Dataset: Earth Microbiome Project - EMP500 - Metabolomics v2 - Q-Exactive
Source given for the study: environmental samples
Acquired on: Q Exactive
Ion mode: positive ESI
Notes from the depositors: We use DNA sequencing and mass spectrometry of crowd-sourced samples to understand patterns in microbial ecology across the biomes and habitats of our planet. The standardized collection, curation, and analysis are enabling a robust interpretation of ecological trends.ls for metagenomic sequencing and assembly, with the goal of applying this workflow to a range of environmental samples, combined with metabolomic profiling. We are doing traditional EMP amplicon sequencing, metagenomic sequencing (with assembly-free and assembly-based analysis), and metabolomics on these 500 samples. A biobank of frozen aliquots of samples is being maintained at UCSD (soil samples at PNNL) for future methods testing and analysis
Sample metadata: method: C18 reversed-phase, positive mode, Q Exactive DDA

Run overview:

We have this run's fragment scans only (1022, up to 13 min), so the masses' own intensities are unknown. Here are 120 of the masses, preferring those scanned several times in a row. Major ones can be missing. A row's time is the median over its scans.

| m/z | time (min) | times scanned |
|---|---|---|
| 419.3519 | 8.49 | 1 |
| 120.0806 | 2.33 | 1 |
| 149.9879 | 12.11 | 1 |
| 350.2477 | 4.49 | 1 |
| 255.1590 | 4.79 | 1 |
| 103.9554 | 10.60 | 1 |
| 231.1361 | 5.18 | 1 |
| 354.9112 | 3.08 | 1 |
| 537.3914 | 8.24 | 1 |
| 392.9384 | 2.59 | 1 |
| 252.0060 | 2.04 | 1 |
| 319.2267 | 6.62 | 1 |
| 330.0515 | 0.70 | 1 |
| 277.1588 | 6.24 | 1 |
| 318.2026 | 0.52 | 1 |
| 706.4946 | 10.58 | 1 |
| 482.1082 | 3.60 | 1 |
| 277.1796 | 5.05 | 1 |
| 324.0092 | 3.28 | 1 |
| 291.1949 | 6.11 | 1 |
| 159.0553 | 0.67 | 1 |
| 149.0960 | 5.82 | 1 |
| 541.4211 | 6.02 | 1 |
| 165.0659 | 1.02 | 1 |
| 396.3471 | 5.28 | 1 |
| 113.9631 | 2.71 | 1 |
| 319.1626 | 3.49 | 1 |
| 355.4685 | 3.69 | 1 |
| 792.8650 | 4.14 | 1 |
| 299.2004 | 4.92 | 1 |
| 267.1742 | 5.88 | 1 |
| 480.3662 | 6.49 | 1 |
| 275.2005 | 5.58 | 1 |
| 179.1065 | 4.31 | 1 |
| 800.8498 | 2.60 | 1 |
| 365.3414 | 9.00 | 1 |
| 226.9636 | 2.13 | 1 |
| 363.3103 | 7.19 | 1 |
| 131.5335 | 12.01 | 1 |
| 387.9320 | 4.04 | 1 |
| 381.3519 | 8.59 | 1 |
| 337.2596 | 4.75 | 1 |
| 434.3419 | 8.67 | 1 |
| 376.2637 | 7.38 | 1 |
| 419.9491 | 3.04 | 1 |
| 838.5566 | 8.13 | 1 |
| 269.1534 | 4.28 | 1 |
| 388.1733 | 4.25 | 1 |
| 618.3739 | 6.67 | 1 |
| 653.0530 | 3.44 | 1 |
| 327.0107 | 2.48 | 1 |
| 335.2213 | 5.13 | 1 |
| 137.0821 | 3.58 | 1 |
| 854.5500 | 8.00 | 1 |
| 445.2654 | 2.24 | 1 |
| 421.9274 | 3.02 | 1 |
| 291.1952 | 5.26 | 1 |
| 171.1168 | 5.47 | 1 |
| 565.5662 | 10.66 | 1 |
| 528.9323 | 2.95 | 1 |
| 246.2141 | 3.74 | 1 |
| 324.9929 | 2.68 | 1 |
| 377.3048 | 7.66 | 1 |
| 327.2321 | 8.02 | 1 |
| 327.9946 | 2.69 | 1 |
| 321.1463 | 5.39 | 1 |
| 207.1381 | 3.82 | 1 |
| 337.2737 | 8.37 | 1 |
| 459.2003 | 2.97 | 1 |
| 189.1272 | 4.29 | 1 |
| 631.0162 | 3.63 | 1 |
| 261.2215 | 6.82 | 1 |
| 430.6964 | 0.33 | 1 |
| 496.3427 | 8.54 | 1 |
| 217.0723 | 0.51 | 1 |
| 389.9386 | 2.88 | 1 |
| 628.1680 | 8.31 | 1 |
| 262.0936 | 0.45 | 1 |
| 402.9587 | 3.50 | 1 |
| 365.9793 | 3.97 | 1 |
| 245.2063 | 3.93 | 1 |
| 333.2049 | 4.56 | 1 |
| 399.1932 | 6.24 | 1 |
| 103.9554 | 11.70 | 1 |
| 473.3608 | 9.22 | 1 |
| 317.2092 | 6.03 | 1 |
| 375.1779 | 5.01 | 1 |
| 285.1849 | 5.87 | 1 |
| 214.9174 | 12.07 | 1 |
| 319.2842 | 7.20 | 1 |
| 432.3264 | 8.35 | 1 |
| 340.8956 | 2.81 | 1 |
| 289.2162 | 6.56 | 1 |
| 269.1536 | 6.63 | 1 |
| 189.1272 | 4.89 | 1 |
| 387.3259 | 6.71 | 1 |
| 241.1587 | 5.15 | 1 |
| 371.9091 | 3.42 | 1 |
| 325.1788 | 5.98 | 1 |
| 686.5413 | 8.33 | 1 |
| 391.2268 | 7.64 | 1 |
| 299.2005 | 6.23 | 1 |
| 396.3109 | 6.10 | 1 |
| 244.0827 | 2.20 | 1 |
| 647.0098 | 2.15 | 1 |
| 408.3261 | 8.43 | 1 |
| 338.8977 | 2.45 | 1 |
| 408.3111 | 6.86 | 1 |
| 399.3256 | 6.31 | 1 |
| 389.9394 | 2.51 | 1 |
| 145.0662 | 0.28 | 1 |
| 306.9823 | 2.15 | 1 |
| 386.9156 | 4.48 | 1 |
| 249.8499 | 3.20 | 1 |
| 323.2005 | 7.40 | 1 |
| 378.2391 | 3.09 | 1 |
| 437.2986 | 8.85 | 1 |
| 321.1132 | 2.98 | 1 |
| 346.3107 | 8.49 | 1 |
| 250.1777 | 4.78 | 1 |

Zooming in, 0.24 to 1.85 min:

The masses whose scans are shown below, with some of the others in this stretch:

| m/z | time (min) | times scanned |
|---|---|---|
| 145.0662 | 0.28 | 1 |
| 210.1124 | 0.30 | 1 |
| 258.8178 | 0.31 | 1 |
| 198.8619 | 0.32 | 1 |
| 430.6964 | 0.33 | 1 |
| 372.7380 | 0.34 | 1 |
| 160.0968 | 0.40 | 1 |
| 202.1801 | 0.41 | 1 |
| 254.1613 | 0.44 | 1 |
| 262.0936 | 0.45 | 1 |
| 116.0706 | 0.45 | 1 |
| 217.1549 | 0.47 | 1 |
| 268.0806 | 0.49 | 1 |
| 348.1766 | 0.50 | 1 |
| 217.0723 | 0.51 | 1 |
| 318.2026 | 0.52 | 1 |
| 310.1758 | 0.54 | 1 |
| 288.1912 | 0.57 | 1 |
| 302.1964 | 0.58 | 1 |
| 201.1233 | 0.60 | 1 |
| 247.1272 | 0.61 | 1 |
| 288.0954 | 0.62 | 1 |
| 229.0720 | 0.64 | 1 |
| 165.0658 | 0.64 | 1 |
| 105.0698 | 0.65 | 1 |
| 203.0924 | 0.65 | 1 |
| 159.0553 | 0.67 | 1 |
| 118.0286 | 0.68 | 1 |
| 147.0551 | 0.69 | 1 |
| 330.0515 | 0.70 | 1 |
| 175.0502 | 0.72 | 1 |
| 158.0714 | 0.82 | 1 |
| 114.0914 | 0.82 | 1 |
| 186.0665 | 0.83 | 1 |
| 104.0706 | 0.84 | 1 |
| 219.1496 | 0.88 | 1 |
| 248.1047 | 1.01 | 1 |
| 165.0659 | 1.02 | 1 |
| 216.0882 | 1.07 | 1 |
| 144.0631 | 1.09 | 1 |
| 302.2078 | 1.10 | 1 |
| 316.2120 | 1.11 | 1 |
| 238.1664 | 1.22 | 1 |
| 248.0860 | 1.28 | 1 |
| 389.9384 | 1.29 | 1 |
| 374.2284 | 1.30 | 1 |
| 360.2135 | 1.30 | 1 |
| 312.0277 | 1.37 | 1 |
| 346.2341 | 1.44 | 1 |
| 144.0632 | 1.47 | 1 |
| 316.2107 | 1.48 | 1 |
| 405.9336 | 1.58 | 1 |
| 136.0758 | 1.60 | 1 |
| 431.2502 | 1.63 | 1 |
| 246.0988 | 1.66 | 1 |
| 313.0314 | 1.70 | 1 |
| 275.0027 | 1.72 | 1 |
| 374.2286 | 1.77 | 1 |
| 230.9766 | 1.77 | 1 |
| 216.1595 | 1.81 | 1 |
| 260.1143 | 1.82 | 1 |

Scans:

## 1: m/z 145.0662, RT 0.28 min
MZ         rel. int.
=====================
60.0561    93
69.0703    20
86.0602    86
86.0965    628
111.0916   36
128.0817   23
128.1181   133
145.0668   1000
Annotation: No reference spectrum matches. No confident formula.

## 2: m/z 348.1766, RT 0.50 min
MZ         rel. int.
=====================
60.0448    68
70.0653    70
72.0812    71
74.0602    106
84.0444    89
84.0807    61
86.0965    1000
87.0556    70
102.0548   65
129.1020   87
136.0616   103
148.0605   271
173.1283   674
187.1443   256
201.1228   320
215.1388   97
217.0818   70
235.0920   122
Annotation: Likely formula C14H25N3O7 ([M+H]+, ion C14H26N3O7+). Confidence 0.98.
Candidates for C14H25N3O7 [M+H]+, with the chance of each:
- Leu-Ser-Glu, CC(C)CC(N)C(=O)NC(CO)C(=O)NC(CCC(=O)O)C(=O)O (17%)
- not listed (83%)

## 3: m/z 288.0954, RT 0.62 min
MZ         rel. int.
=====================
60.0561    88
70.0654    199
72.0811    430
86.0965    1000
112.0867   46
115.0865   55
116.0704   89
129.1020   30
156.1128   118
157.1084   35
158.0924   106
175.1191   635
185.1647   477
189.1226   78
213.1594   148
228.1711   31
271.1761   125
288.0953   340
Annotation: Best ion formula, uncertain: C12H15N3NaO4+. Another ion of the same compound would help confirm this. Confidence 0.66.

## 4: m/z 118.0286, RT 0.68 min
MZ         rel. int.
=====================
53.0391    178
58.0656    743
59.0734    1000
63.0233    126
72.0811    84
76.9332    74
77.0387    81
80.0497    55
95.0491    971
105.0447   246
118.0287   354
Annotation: Best ion formula, uncertain: C7H4NO+. Another ion of the same compound would help confirm this.

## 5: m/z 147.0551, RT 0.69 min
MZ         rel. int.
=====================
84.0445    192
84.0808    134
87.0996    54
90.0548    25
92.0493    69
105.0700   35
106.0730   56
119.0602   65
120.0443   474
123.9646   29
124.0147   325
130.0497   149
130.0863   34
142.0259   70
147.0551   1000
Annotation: Best ion formula, uncertain: C8H7N2O+. Possibly formed in the source.

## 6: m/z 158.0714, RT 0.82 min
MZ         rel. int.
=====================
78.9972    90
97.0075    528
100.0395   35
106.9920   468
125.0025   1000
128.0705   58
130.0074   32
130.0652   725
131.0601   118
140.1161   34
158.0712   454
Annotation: Best ion formula, uncertain: C9H8N3+. Another ion of the same compound would help confirm this.

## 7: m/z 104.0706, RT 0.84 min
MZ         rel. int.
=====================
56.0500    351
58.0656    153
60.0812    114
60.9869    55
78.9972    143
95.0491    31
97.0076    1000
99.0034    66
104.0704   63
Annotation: Likely formula C4H9NO2 ([M+H]+, ion C4H10NO2+).

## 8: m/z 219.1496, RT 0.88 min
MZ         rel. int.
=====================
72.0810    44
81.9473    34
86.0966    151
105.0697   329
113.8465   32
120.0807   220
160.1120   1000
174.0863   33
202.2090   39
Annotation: Best ion formula, uncertain: C13H19N2O+. Confidence 0.75.

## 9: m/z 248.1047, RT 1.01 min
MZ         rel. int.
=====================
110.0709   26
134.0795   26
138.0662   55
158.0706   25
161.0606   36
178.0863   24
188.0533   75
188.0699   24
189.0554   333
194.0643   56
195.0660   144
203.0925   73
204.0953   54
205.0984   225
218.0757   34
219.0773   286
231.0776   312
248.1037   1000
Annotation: Probably not a sample metabolite as such: calcium adduct ion, CaC9H19N3ONa+. Confidence 0.55.

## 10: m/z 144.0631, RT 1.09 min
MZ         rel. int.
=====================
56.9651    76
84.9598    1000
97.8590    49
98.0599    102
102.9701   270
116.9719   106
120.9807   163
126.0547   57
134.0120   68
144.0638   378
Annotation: Reads as inorganic or metal-containing ion. Confidence 0.80.

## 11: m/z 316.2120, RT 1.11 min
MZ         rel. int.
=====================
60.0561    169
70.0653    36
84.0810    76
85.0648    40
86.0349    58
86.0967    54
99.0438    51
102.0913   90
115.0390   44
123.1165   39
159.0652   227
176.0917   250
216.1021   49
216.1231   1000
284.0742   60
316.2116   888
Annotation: [M+H]+ of C16H29NO5; best candidate, uncertain: COC(=O)CCC(=O)OCCN1C(C)(C)CC(O)CC1(C)C. Confidence 0.64.
Candidates for C16H29NO5 [M+H]+, with the chance of each:
- COC(=O)CCC(=O)OCCN1C(C)(C)CC(O)CC1(C)C (64%)
- C=C(CC(=O)OC)OOCCN1C(C)(C)CC(O)CC1(C)C (6%)
- COC(=O)CCC(=O)OCCN1C(C)(C)CCC(O)C1(C)C (3%)
- not listed (27%)

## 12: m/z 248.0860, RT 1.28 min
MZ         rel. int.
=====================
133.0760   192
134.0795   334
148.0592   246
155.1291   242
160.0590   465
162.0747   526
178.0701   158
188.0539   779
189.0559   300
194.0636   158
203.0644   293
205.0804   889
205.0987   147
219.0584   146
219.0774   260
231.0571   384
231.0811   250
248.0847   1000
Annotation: Composition C11H11N4O3+; not identified further. What was isolated is the M+1 isotope of that ion.

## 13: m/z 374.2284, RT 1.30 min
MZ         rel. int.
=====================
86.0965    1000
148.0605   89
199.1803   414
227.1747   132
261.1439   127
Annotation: Likely formula C17H31N3O6 ([M+H]+, ion C17H32N3O6+). Confidence 1.00.
Candidates for C17H31N3O6 [M+H]+, with the chance of each:
- Ile-Ile-Glu, CCC(C)C(N)C(=O)NC(C(=O)NC(CCC(=O)O)C(=O)O)C(C)CC (6%)
- Leu-Leu-Glu, CC(C)CC(N)C(=O)NC(CC(C)C)C(=O)NC(CCC(=O)O)C(=O)O (6%)
- Ile-Leu-Glu, CCC(C)C(N)C(=O)NC(CC(C)C)C(=O)NC(CCC(=O)O)C(=O)O (5%)
- not listed (83%)

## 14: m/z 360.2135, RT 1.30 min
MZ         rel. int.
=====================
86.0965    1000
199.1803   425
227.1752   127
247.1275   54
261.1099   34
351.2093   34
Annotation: Likely formula C16H29N3O6 ([M+H]+, ion C16H30N3O6+). Confidence 0.98.
Candidates for C16H29N3O6 [M+H]+, with the chance of each:
- Ile-Ile-Asp, CCC(C)C(N)C(=O)NC(C(=O)NC(CC(=O)O)C(=O)O)C(C)CC (11%)
- Ile-Leu-Asp, CCC(C)C(N)C(=O)NC(CC(C)C)C(=O)NC(CC(=O)O)C(=O)O (9%)
- Leu-Ile-Asp, CCC(C)C(NC(=O)C(N)CC(C)C)C(=O)NC(CC(=O)O)C(=O)O (8%)
- Leu-Leu-Asp, CC(C)CC(N)C(=O)NC(CC(C)C)C(=O)NC(CC(=O)O)C(=O)O (6%)
- not listed (66%)

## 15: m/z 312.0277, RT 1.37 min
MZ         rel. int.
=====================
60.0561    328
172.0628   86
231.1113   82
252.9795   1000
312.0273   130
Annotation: Best ion formula, uncertain: C11H13BrN5O+. What was isolated is the M+2 isotope of that ion.

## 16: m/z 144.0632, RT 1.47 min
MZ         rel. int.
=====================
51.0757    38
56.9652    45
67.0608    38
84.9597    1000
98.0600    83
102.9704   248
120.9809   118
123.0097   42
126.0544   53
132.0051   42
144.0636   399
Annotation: Reads as inorganic or metal-containing ion. Confidence 0.80.

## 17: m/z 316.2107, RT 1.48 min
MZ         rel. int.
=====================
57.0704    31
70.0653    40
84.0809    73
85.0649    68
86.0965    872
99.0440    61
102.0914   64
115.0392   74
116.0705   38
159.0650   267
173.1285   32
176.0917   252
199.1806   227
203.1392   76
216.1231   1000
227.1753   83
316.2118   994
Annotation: [M+H]+ of C16H29NO5; best candidate, uncertain: COC(=O)CCC(=O)OCCN1C(C)(C)CC(O)CC1(C)C. Confidence 0.56.
Candidates for C16H29NO5 [M+H]+, with the chance of each:
- COC(=O)CCC(=O)OCCN1C(C)(C)CC(O)CC1(C)C (56%)
- C=C(CC(=O)OC)OOCCN1C(C)(C)CC(O)CC1(C)C (4%)
- not listed (40%)

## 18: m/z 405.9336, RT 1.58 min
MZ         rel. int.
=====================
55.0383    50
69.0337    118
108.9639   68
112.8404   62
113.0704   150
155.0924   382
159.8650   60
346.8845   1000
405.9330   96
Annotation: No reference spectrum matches. No confident formula. Small ions: 155.0924 C6H11N4O+, 69.0337 C4H5O+.

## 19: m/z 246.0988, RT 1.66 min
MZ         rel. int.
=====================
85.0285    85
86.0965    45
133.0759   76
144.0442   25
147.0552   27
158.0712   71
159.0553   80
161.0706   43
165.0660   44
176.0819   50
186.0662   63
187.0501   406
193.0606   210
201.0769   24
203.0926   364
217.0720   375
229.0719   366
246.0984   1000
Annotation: [M+H]+ of C11H11N5O2; best candidate, uncertain: N=C1NC(=O)C(=C2CCNC(=O)c3[nH]ccc32)N1. Confidence 0.59.
Candidates for C11H11N5O2 [M+H]+, with the chance of each:
- N=C1NC(=O)C(=C2CCNC(=O)c3[nH]ccc32)N1 (59%)
- NC1=NC(=C2CNC(=O)c3[nH]ccc3C2)C(=O)N1 (6%)
- not listed (35%)

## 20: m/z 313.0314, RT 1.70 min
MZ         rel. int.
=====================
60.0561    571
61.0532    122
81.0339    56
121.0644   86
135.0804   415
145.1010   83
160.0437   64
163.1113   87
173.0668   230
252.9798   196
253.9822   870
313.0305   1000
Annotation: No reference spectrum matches. No confident formula. Small ions: 81.0339 C5H5O+.

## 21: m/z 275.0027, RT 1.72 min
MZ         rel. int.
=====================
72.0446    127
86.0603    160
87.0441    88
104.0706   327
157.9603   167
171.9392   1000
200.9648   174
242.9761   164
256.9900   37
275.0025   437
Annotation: [M+H]+ of C9H11BrN2O3; best candidate, uncertain: methyl 3-[(4-bromo-1H-pyrrole-2-carbonyl)amino]propanoate, COC(=O)CCNC(=O)c1cc(Br)c[nH]1. Confidence 0.70.
Candidates for C9H11BrN2O3 [M+H]+, with the chance of each:
- methyl 3-[(4-bromo-1H-pyrrole-2-carbonyl)amino]propanoate, COC(=O)CCNC(=O)c1cc(Br)c[nH]1 (70%)
- not listed (30%)

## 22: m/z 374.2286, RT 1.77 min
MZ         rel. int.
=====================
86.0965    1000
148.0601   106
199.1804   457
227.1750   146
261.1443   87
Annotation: Likely formula C17H31N3O6 ([M+H]+, ion C17H32N3O6+). Confidence 1.00.
Candidates for C17H31N3O6 [M+H]+, with the chance of each:
- Ile-Ile-Glu, CCC(C)C(N)C(=O)NC(C(=O)NC(CCC(=O)O)C(=O)O)C(C)CC (6%)
- Leu-Leu-Glu, CC(C)CC(N)C(=O)NC(CC(C)C)C(=O)NC(CCC(=O)O)C(=O)O (6%)
- Ile-Leu-Glu, CCC(C)C(N)C(=O)NC(CC(C)C)C(=O)NC(CCC(=O)O)C(=O)O (5%)
- not listed (83%)

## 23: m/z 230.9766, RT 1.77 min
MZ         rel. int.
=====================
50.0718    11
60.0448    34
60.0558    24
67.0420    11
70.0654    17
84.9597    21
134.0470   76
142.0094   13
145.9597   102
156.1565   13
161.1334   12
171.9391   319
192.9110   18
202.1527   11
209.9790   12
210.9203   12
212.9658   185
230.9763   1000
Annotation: Likely formula C7H7BrN2O2 ([M+H]+, ion C7H8BrN2O2+). Confidence 0.97.
Candidates for C7H7BrN2O2 [M+H]+, with the chance of each:
- Mukanadin C, O=C1NCC(O)n2cc(Br)cc21 (35%)
- O=C1NCC(O)n2ccc(Br)c21 (4%)
- O=C1NC(CO)n2c(Br)ccc21 (in silico) (3%)
- not listed (58%)

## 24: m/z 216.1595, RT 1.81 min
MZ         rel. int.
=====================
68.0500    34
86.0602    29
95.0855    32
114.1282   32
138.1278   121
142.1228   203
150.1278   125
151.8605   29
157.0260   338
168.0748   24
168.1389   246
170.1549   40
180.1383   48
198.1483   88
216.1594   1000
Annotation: Composition C11H22NO3+; not identified further. Confidence 0.98.

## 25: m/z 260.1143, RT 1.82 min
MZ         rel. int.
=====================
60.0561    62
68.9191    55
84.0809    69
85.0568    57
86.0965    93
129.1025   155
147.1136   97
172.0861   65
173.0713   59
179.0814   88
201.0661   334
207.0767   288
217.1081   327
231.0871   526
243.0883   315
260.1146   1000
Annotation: Likely formula C12H13N5O2 ([M+H]+, ion C12H14N5O2+). Confidence 0.74.

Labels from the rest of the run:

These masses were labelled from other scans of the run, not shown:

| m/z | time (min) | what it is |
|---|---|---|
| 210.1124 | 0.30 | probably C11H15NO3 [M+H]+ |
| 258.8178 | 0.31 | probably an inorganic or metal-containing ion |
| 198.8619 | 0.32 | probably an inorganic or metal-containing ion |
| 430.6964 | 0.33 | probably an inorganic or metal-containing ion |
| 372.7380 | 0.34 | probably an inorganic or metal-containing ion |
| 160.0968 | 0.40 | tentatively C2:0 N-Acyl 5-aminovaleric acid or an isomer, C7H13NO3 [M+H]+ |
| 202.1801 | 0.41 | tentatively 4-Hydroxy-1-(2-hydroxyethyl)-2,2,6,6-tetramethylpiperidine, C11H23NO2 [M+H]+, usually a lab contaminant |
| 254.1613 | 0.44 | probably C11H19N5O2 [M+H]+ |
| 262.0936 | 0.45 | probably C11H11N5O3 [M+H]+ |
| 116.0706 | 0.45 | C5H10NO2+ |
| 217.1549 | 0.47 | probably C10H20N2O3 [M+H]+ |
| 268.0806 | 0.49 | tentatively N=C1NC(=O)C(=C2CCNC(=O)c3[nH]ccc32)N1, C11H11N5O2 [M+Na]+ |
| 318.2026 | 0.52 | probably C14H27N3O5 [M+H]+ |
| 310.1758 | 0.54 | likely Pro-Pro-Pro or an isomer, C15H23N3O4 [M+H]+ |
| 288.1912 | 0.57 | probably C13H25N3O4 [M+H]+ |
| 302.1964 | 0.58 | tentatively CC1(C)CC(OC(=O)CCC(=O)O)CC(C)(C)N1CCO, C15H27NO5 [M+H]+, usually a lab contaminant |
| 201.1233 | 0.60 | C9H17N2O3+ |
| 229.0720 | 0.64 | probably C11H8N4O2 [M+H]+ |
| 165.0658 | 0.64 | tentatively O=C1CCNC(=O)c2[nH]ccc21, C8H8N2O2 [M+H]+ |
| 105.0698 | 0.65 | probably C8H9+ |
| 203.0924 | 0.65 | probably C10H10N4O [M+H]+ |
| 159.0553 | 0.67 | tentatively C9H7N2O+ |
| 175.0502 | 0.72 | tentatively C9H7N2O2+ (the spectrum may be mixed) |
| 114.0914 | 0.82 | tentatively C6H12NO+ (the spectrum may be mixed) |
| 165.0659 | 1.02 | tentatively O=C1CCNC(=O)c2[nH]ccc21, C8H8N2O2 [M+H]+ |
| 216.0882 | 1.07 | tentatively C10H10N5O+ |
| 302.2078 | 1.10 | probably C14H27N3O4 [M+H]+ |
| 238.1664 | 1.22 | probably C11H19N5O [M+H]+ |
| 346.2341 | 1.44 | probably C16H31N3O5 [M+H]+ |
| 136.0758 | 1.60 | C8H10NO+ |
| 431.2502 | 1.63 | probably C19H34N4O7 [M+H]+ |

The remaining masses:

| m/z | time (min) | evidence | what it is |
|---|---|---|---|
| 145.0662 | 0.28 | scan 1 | no label |
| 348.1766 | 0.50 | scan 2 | probably C14H25N3O7 [M+H]+ |
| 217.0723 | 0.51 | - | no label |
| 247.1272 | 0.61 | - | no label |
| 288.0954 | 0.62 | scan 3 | tentatively C12H15N3NaO4+ |
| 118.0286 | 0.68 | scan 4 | tentatively C7H4NO+ |
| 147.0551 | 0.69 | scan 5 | tentatively C8H7N2O+ |
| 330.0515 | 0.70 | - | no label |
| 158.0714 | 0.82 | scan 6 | tentatively C9H8N3+ |
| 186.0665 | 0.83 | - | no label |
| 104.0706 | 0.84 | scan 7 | probably C4H9NO2 [M+H]+ |
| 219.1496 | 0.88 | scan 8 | tentatively C13H19N2O+ |
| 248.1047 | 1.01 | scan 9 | probably a calcium adduct ion |
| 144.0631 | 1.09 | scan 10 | probably an inorganic or metal-containing ion |
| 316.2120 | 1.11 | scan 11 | tentatively COC(=O)CCC(=O)OCCN1C(C)(C)CC(O)CC1(C)C, C16H29NO5 [M+H]+, usually a lab contaminant |
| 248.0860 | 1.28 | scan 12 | perhaps an isotope peak of C11H11N4O3+ |
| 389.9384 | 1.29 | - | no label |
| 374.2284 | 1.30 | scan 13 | probably C17H31N3O6 [M+H]+ |
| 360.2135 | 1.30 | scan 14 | probably C16H29N3O6 [M+H]+ |
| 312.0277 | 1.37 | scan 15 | perhaps an isotope peak of C11H13BrN5O+ |
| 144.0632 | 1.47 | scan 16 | probably an inorganic or metal-containing ion |
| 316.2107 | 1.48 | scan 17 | tentatively COC(=O)CCC(=O)OCCN1C(C)(C)CC(O)CC1(C)C, C16H29NO5 [M+H]+, usually a lab contaminant |
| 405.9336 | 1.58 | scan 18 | no label |
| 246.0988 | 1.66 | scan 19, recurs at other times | tentatively N=C1NC(=O)C(=C2CCNC(=O)c3[nH]ccc32)N1, C11H11N5O2 [M+H]+ (perhaps background, or a peak's tail) |
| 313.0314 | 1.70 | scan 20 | no label |
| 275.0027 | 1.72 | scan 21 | tentatively methyl 3-[(4-bromo-1H-pyrrole-2-carbonyl)amino]propanoate, C9H11BrN2O3 [M+H]+ |
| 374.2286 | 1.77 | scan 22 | probably C17H31N3O6 [M+H]+ |
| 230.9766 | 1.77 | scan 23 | probably C7H7BrN2O2 [M+H]+ |
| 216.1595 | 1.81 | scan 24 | C11H22NO3+ |
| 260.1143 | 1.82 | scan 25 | probably C12H13N5O2 [M+H]+ |